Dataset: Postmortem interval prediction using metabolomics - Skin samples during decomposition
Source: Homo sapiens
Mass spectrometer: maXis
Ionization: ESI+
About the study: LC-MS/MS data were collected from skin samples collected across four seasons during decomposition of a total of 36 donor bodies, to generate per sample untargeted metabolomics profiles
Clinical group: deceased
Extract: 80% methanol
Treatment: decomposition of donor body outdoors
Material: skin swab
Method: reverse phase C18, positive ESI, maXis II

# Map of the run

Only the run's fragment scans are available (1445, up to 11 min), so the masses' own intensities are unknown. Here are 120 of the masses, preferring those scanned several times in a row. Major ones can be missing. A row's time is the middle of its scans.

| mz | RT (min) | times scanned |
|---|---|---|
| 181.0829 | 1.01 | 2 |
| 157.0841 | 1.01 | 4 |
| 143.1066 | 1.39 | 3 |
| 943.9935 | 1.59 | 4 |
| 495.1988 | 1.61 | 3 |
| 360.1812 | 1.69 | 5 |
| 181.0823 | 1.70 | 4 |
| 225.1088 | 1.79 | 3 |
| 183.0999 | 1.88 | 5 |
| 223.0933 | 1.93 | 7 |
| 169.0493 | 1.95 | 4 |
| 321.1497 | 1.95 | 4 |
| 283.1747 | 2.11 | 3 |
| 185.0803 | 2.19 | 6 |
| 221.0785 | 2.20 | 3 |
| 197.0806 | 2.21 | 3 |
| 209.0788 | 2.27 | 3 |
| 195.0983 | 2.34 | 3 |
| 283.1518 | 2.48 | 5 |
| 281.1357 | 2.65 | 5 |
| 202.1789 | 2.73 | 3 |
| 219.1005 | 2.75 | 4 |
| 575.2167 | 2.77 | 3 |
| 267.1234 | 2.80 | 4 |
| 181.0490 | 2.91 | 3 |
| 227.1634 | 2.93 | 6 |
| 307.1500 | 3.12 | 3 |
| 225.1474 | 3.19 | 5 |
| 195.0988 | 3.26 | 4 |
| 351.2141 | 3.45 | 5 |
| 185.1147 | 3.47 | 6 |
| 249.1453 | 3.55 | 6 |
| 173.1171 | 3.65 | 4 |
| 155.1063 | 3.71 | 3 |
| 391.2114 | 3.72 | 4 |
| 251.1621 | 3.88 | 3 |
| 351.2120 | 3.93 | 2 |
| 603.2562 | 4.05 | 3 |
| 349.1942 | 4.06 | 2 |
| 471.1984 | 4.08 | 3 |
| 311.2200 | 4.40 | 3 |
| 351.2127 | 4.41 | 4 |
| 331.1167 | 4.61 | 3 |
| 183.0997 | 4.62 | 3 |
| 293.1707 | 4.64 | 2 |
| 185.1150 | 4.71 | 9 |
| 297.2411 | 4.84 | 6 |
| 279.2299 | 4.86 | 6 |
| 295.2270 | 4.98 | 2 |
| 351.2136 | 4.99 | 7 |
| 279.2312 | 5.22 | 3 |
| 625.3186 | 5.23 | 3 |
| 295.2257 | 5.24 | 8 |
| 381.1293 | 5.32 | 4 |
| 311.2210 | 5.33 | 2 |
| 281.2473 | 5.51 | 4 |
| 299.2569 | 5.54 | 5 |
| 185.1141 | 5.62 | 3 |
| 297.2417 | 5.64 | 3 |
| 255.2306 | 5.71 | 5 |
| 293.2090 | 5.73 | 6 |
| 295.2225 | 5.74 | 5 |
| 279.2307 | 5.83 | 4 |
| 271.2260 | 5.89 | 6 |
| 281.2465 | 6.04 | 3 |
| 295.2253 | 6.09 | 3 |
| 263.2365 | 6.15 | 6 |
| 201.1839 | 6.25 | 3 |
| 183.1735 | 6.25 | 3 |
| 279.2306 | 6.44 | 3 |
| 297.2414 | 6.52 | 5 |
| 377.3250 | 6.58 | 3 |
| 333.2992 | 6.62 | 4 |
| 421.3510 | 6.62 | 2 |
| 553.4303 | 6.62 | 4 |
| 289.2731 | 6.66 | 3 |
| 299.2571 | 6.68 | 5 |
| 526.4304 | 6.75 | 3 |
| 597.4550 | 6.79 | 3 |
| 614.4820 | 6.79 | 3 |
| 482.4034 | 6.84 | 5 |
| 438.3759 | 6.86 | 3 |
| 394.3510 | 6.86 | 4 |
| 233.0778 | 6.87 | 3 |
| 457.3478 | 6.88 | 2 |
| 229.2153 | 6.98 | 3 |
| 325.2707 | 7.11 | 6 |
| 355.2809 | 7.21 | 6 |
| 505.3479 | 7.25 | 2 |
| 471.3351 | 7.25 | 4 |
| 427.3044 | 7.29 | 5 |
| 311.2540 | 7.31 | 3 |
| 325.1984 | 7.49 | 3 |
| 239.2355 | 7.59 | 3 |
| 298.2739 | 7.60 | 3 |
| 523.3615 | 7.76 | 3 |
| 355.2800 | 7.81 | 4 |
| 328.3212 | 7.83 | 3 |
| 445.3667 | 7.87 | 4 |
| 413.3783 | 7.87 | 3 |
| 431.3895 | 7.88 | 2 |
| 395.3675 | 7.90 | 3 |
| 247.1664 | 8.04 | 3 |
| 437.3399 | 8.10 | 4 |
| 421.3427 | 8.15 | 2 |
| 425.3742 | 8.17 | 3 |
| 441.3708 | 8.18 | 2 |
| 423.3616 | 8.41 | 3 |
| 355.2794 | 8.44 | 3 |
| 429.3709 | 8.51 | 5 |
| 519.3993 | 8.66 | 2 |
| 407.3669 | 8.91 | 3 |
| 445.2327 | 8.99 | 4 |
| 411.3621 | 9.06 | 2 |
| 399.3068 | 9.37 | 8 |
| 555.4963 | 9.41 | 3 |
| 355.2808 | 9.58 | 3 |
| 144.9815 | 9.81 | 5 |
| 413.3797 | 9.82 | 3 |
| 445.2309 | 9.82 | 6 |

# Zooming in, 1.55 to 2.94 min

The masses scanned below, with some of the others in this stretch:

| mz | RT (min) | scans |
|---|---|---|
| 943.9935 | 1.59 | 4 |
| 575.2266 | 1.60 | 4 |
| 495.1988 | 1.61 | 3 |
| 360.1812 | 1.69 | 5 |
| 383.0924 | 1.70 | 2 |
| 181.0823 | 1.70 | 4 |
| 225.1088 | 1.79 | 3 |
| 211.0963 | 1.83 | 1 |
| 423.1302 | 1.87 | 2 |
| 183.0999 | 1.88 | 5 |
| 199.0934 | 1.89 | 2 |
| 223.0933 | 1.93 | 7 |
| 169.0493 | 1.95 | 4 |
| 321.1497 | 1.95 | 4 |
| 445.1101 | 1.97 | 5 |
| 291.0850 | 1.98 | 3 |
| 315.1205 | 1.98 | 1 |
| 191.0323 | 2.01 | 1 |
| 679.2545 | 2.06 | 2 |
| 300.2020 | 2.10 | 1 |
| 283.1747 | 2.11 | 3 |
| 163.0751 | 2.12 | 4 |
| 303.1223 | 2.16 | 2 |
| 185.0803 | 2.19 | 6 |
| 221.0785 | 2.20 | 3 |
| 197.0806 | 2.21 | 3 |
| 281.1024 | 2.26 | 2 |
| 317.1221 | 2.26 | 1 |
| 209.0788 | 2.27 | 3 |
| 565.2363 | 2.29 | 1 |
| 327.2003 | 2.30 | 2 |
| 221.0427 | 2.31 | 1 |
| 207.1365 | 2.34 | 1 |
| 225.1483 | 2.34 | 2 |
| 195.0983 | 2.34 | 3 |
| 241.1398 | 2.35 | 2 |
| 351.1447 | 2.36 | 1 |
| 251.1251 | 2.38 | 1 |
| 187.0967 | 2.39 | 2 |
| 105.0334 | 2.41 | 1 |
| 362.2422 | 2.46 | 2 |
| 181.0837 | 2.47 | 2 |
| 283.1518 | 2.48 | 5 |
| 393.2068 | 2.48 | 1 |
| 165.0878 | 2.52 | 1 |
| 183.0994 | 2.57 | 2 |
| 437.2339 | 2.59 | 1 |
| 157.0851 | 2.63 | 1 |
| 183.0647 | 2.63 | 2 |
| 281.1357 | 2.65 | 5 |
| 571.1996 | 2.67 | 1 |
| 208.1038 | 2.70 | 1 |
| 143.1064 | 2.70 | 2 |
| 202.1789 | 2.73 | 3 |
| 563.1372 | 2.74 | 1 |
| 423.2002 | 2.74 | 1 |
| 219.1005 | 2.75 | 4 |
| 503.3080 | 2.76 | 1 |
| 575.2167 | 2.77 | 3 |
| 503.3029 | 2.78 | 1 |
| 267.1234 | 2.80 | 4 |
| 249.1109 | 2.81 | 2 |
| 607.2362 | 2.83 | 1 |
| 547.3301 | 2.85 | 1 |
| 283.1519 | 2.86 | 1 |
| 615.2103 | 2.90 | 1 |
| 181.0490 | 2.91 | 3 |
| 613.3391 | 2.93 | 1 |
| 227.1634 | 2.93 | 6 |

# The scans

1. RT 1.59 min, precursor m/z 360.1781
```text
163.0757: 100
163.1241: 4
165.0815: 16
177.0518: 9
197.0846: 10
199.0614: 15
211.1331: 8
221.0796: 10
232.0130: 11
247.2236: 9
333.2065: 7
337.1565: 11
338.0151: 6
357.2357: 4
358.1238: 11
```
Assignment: C20H26NO5+; most likely C20H25NO5 as [M+H]+. No structure assigned. A better scan would help confirm this.
Annotated peaks: 221.0796 C12H13O4+; 211.1331 C12H19O3+; 199.0614 C9H11O5+; 163.0757 C10H11O2+

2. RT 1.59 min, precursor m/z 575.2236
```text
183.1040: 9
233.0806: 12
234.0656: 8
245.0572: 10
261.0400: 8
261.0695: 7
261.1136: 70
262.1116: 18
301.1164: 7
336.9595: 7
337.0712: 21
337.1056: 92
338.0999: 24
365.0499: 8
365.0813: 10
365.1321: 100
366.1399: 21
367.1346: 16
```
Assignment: C31H36NaO9+; most likely C31H36O9 as [M+Na]+. No structure assigned. A better scan would help confirm this.
Annotated peaks: 365.1321 C20H22NaO5+; 365.0813 C15H18NaO9+; 261.1136 C15H17O4+

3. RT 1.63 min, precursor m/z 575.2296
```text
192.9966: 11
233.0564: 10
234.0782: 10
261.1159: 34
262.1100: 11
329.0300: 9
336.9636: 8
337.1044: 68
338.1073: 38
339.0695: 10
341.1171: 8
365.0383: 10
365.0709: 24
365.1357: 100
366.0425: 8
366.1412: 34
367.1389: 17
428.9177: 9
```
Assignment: Best ion formula, uncertain: C31H36NaO9+. A better scan would help confirm this.
Annotated peaks: 233.0564 C14H10NaO2+

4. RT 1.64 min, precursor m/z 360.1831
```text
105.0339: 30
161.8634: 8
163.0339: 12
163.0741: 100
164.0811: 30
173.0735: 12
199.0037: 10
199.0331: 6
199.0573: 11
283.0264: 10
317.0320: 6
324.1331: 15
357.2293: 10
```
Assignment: Tentatively Di(propylene glycol) dibenzoate, CC(COCC(C)OC(=O)c1ccccc1)OC(=O)c1ccccc1 or a related isomer (C20H22O5, [M+NH4]+). A better scan would help confirm this.
Possible structures for C20H22O5 [M+NH4]+ (probability): Di(propylene glycol) dibenzoate, CC(COCC(C)OC(=O)c1ccccc1)OC(=O)c1ccccc1: 0.26; 2-(2-benzoyloxypropoxy)propyl benzoate, CC(COC(=O)c1ccccc1)OCC(C)OC(=O)c1ccccc1: 0.09; 2-(1-benzoyloxypropan-2-yloxy)propyl benzoate, CC(COC(=O)c1ccccc1)OC(C)COC(=O)c1ccccc1: 0.08; 3-(3-benzoyloxypropoxy)propyl benzoate, O=C(OCCCOCCCOC(=O)c1ccccc1)c1ccccc1: 0.06; other: 0.51
Annotated peaks: 163.0741 C10H11O2+; 105.0339 C7H5O+

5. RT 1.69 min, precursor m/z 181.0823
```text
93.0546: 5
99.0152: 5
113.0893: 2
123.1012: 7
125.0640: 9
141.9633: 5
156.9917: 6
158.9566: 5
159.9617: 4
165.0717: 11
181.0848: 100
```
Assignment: Best ion formula, uncertain: C8H14NaO3+. Another ion of the same compound would help confirm this.

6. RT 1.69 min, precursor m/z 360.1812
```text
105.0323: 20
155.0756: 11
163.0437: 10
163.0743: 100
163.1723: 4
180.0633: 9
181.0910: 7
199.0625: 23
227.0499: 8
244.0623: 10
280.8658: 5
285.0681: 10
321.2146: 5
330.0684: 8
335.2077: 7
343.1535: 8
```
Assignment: Best ion formula, uncertain: C20H26NO5+. A better scan would help confirm this.
Possible structures for C20H22O5 [M+NH4]+ (probability): Di(propylene glycol) dibenzoate, CC(COCC(C)OC(=O)c1ccccc1)OC(=O)c1ccccc1: 0.24; other: 0.76
Annotated peaks: 343.1535 C20H23O5+ loss of NH3; 244.0623 C13H10NO4+; 163.0743 C10H11O2+; 105.0323 C7H5O+

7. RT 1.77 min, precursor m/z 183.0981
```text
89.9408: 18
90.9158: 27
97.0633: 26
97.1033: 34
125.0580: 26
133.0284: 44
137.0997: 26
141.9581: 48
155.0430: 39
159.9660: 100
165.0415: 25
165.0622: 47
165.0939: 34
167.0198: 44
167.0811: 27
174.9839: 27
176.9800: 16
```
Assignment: Reads as inorganic or metal-containing ion. A better scan would help confirm this.

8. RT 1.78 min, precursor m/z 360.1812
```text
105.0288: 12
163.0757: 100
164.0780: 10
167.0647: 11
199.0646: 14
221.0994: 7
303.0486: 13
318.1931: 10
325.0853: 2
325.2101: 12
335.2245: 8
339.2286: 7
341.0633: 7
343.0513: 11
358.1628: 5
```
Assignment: Tentatively Di(propylene glycol) dibenzoate, CC(COCC(C)OC(=O)c1ccccc1)OC(=O)c1ccccc1 (C20H22O5, [M+NH4]+). A better scan would help confirm this.
Possible structures for C20H22O5 [M+NH4]+ (probability): Di(propylene glycol) dibenzoate, CC(COCC(C)OC(=O)c1ccccc1)OC(=O)c1ccccc1: 0.56; 3-(3-benzoyloxypropoxy)propyl benzoate, O=C(OCCCOCCCOC(=O)c1ccccc1)c1ccccc1: 0.09; 2-(2-benzoyloxypropoxy)propyl benzoate, CC(COC(=O)c1ccccc1)OCC(C)OC(=O)c1ccccc1: 0.09; other: 0.26
Annotated peaks: 163.0757 C10H11O2+

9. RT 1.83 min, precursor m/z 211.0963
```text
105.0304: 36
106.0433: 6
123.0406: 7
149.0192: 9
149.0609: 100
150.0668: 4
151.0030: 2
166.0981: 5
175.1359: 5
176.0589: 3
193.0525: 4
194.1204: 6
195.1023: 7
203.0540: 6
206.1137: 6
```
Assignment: Likely 2-(2-Hydroxyethoxy)ethyl benzoate, O=C(OCCOCCO)c1ccccc1 (C11H14O4, [M+H]+). Class: Benzene and substituted derivatives. A better scan would help confirm this.
Possible structures for C11H14O4 [M+H]+ (probability): 2-(2-Hydroxyethoxy)ethyl benzoate, O=C(OCCOCCO)c1ccccc1: 0.77; other: 0.23
Annotated peaks: 149.0609 C9H9O2+ (*CCOC(=O)c1ccccc1)

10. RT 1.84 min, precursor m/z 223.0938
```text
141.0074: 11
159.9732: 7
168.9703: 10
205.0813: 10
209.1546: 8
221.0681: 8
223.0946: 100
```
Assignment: Best ion formula, uncertain: C12H15O4+. A better scan would help confirm this.

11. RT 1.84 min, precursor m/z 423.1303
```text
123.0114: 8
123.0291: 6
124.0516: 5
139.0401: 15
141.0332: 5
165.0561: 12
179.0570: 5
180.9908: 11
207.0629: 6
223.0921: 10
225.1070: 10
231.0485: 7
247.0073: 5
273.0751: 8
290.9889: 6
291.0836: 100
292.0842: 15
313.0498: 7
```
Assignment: Best ion formula, uncertain: C20H23O10+.
Possible structures for C20H22O10 [M+H]+ (probability): Oc1ccc(C2Oc3cc(OC4OCC(O)C(O)C4O)cc(O)c3CC2O)cc1O: 0.13; OCC1OC(Oc2cc(O)c3c(c2)OC(c2ccc(O)c(O)c2)C(O)C3)C(O)C1O: 0.03; Oc1cc(OC2OCC(O)C(O)C2O)c2c(c1)OC(c1ccc(O)c(O)c1)C(O)C2: 0.03; other: 0.81
Annotated peaks: 291.0836 C15H15O6+; 273.0751 C15H13O5+; 247.0073 C8H7O9+; 231.0485 C9H11O7+; 179.0570 C6H11O6+; 165.0561 C9H9O3+; 139.0401 C7H7O3+; 123.0291 C3H7O5+

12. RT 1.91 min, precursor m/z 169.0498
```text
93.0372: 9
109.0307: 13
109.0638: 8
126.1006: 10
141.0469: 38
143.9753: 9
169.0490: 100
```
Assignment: Ion formula C8H9O4+; adduct and structure open. A better scan would help confirm this.

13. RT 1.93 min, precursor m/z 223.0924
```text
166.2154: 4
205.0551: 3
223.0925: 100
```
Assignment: Best ion formula, uncertain: C10H16NaO4+. A better scan would help confirm this.

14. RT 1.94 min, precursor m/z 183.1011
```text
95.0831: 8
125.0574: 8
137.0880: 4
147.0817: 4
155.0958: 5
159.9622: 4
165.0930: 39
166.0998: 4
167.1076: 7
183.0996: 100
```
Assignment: C10H15O3+; most likely C10H14O3 as [M+H]+. No structure assigned.
Possible structures for C10H14O3 [M+H]+ (probability): Isoamyl 2-furoate, CC(C)CCOC(=O)c1ccco1: 0.23; 5-butyl-3a,6a-dihydro-3H-furo[3,2-b]furan-2-one, CCCCC1=CC2OC(=O)CC2O1: 0.05; other: 0.72
Annotated peaks: 183.0996 C10H15O3+ (precursor); 165.0930 C10H13O2+ loss of H2O; 147.0817 C10H11O+ loss of 2 H2O

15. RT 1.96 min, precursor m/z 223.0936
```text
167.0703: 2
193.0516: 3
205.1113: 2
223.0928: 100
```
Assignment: Best ion formula, uncertain: C10H16NaO4+. A better scan would help confirm this.

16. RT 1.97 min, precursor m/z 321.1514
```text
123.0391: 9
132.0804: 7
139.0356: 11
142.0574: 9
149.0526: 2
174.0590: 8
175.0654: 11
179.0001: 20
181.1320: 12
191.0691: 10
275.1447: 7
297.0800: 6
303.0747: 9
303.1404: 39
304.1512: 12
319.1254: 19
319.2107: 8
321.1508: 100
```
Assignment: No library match. Formula: undetermined. Neutral losses: H2O to 303.1404, CH2O2 to 275.1447.

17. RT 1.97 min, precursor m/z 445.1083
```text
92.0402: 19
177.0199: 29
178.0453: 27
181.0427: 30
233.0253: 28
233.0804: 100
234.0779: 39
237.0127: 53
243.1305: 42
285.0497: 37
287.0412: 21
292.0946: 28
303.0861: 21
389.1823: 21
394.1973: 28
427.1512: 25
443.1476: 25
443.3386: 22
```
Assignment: Ion formula C20H22NaO10+; adduct and structure open. Another ion of the same compound would help confirm this.

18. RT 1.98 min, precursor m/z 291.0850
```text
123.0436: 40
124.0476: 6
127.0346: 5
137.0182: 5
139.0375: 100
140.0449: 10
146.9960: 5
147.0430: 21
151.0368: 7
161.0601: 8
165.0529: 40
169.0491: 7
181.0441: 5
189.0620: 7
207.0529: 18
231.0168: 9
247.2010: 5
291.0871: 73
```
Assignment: C15H15O6+; most likely C15H14O6 as [M+H]+. No structure assigned. A better scan would help confirm this.
Possible structures for C15H14O6 [M+H]+ (probability): epicatechin, Oc1cc(O)c2c(c1)OC(c1ccc(O)c(O)c1)C(O)C2: 0.23; O=C1C=CC(C2Oc3cc(O)cc(O)c3CC2O)CC1=O: 0.05; other: 0.72
Annotated peaks: 291.0871 C15H15O6+ (precursor); 169.0491 C8H9O4+; 165.0529 C9H9O3+; 161.0601 C10H9O2+; 147.0430 C9H7O2+; 139.0375 C7H7O3+; 123.0436 C7H7O2+

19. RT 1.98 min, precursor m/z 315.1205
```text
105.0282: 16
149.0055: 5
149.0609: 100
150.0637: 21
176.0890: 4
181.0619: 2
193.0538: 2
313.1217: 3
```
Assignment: Best ion formula, uncertain: C16H20NaO5+. A better scan would help confirm this.
Possible structures for C16H20O5 [M+Na]+ (probability): 2-[2-(2-prop-2-ynoxyethoxy)ethoxy]ethyl benzoate, C#CCOCCOCCOCCOC(=O)c1ccccc1: 0.19; other: 0.81
Annotated peaks: 149.0609 C9H9O2+

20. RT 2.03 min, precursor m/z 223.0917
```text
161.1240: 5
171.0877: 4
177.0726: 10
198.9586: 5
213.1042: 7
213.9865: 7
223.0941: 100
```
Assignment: Best ion formula, uncertain: C10H16NaO4+. A better scan would help confirm this.

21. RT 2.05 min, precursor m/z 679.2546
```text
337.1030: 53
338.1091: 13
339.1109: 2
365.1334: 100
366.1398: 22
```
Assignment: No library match. Formula candidates: C31H44NaO15+ 0.14.

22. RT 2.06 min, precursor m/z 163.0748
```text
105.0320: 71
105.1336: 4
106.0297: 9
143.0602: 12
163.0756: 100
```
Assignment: C10H11O2+; most likely C10H10O2 as [M+H]+. No structure assigned.
Possible structures for C10H10O2 [M+H]+ (probability): Allyl benzoate, C=CCOC(=O)c1ccccc1: 0.25; Benzoylacetone, CC(=O)CC(=O)c1ccccc1: 0.11; 1-(7-methoxycyclohepta-1,3,4,6-tetraen-1-yl)ethanone, COC1=CC=C=CC=C1C(C)=O: 0.07; other: 0.57
Annotated peaks: 163.0756 C10H11O2+ (precursor); 105.0320 C7H5O+ loss of C3H6O

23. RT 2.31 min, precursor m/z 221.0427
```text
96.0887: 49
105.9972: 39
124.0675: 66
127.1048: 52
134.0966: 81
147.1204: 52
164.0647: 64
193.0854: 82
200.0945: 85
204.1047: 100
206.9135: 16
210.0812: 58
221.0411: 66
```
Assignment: Ion formula C9H10NaO5+; adduct and structure open. Another ion of the same compound would help confirm this. Much of the strong signal is not assigned to this ion.

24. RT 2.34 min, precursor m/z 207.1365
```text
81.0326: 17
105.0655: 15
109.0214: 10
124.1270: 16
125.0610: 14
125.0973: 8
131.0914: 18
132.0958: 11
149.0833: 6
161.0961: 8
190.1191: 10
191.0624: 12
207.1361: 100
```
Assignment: Best ion formula, uncertain: C13H19O2+. A better scan would help confirm this.

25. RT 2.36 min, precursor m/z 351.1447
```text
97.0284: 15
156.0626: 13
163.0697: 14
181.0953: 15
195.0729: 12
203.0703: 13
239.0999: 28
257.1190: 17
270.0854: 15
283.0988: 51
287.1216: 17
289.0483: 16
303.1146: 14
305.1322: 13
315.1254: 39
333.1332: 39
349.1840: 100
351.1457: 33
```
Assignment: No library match. Formula: undetermined. Neutral losses: H2O to 333.1332, 2 H2O to 315.1254.

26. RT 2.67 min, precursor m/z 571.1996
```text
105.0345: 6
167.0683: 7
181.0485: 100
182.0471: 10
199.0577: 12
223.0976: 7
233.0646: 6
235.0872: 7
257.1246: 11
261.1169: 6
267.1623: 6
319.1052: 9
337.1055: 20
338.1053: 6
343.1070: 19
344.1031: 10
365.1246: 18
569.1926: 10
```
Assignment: C26H35O14+; most likely C26H34O14 as [M+H]+. No structure assigned. Class: Tannins. A better scan would help confirm this.
Annotated peaks: 365.1246 C18H21O8+; 319.1052 C13H19O9+; 267.1623 C15H23O4+; 257.1246 C9H21O8+; 233.0646 C9H13O7+; 223.0976 C12H15O4+; 181.0485 C9H9O4+; 105.0345 C7H5O+

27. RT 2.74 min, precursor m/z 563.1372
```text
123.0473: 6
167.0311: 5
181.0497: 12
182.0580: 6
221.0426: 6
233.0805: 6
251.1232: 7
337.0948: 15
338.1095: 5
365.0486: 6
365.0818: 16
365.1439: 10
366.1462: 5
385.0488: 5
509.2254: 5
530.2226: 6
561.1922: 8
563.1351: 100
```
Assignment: Best ion formula, uncertain: C24H28NaO14+.
Annotated peaks: 563.1351 C24H28NaO14+ (precursor); 251.1232 C12H20NaO4+; 181.0497 C9H9O4+; 167.0311 C6H8NaO4+

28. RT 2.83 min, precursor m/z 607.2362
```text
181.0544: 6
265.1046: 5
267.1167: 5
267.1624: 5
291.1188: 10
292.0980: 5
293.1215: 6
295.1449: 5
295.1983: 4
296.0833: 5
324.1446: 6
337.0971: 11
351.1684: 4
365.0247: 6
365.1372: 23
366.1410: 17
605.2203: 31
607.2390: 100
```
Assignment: C28H40NaO13+; most likely C28H40O13 as [M+Na]+. No structure assigned. Another ion of the same compound would help confirm this.
Annotated peaks: 607.2390 C28H40NaO13+ (precursor); 365.1372 C20H22NaO5+; 351.1684 C15H27O9+; 337.0971 C9H21O13+

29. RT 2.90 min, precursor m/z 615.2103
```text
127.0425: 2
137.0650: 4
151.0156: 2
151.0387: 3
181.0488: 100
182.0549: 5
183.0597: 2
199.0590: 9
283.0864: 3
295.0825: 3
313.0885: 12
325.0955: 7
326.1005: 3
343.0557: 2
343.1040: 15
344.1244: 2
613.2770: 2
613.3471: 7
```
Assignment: Best ion formula, uncertain: C31H35O13+. A better scan would help confirm this.
Annotated peaks: 343.1040 C15H19O9+; 325.0955 C15H17O8+; 199.0590 C9H11O5+; 181.0488 C9H9O4+

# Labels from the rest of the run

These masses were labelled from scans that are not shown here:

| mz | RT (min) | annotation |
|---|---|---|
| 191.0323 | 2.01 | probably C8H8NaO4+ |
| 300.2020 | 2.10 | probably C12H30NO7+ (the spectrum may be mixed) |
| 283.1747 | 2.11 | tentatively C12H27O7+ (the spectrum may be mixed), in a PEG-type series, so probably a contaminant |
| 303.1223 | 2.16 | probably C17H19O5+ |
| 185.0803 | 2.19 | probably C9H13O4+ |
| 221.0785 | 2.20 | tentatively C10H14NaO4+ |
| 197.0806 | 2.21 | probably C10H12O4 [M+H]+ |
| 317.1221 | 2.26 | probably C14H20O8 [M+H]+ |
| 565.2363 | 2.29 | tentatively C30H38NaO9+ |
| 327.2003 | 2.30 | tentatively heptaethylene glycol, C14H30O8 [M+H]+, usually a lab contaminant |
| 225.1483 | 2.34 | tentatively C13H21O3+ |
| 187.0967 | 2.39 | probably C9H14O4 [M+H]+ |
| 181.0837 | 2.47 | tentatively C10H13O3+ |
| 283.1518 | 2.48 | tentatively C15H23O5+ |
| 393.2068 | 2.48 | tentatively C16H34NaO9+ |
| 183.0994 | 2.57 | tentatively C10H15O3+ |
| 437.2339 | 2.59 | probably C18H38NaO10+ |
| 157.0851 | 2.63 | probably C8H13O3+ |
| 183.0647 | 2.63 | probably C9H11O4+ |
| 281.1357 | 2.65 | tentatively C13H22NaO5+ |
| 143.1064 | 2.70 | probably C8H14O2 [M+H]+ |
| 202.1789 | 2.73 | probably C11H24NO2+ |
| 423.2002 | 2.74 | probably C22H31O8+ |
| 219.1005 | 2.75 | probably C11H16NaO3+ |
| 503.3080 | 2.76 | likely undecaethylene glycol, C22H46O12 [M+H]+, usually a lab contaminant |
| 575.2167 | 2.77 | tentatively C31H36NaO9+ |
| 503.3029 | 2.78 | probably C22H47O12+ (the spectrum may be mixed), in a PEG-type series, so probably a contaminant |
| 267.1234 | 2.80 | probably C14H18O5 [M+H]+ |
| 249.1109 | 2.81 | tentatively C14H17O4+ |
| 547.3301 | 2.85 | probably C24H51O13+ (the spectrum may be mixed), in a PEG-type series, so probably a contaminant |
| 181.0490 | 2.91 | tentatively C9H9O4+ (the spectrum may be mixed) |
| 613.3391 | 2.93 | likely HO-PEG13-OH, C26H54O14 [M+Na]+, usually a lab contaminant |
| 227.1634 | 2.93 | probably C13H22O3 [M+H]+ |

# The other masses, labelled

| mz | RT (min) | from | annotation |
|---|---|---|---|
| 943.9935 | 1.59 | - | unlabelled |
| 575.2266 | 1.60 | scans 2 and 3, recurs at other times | probably C31H36O9 [M+Na]+ (perhaps background, or a peak's tail) |
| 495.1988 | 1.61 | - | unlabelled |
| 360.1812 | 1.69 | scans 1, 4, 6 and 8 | tentatively Di(propylene glycol) dibenzoate or an isomer, C20H22O5 [M+NH4]+, usually a lab contaminant |
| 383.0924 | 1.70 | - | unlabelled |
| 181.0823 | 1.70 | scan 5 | tentatively C8H14NaO3+ |
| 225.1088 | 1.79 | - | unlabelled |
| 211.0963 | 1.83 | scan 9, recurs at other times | likely 2-(2-Hydroxyethoxy)ethyl benzoate, C11H14O4 [M+H]+, usually a lab contaminant (perhaps background, or a peak's tail) |
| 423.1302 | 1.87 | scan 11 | tentatively C20H23O10+ |
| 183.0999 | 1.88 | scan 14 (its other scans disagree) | probably C10H14O3 [M+H]+ |
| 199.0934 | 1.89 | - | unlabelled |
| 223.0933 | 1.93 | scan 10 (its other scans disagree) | tentatively C12H15O4+ |
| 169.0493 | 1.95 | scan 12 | probably C8H9O4+ |
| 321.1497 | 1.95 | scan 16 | unlabelled |
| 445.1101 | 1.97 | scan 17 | probably C20H22NaO10+ |
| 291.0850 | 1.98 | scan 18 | probably C15H14O6 [M+H]+ |
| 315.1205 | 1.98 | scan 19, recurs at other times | tentatively C16H20NaO5+ (perhaps background, or a peak's tail) |
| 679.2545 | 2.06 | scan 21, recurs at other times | unlabelled (perhaps background, or a peak's tail) |
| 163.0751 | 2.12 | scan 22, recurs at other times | probably C10H10O2 [M+H]+ (perhaps background, or a peak's tail) |
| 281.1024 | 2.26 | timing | probably [M+H-2H2O]+ of the molecule that gives 317.1221 (C14H20O8) |
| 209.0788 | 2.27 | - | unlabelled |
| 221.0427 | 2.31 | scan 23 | probably C9H10NaO5+ (the spectrum may be mixed) |
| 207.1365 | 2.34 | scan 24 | tentatively C13H19O2+ |
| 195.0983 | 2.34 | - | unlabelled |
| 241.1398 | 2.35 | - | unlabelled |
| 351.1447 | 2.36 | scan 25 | unlabelled |
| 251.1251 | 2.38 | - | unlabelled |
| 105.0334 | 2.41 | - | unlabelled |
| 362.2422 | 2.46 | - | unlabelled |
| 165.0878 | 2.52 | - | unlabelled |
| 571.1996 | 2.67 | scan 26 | probably C26H34O14 [M+H]+ |
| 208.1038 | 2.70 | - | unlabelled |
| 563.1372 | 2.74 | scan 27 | tentatively C24H28NaO14+ |
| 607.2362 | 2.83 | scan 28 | probably C28H40O13 [M+Na]+ |
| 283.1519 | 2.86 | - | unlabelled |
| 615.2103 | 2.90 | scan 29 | tentatively C31H35O13+ |

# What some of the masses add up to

- At 2.26 min, 2 masses probably come from one molecule, C14H20O8: 317.1221 [M+H]+ and 281.1024 [M+H-2H2O]+.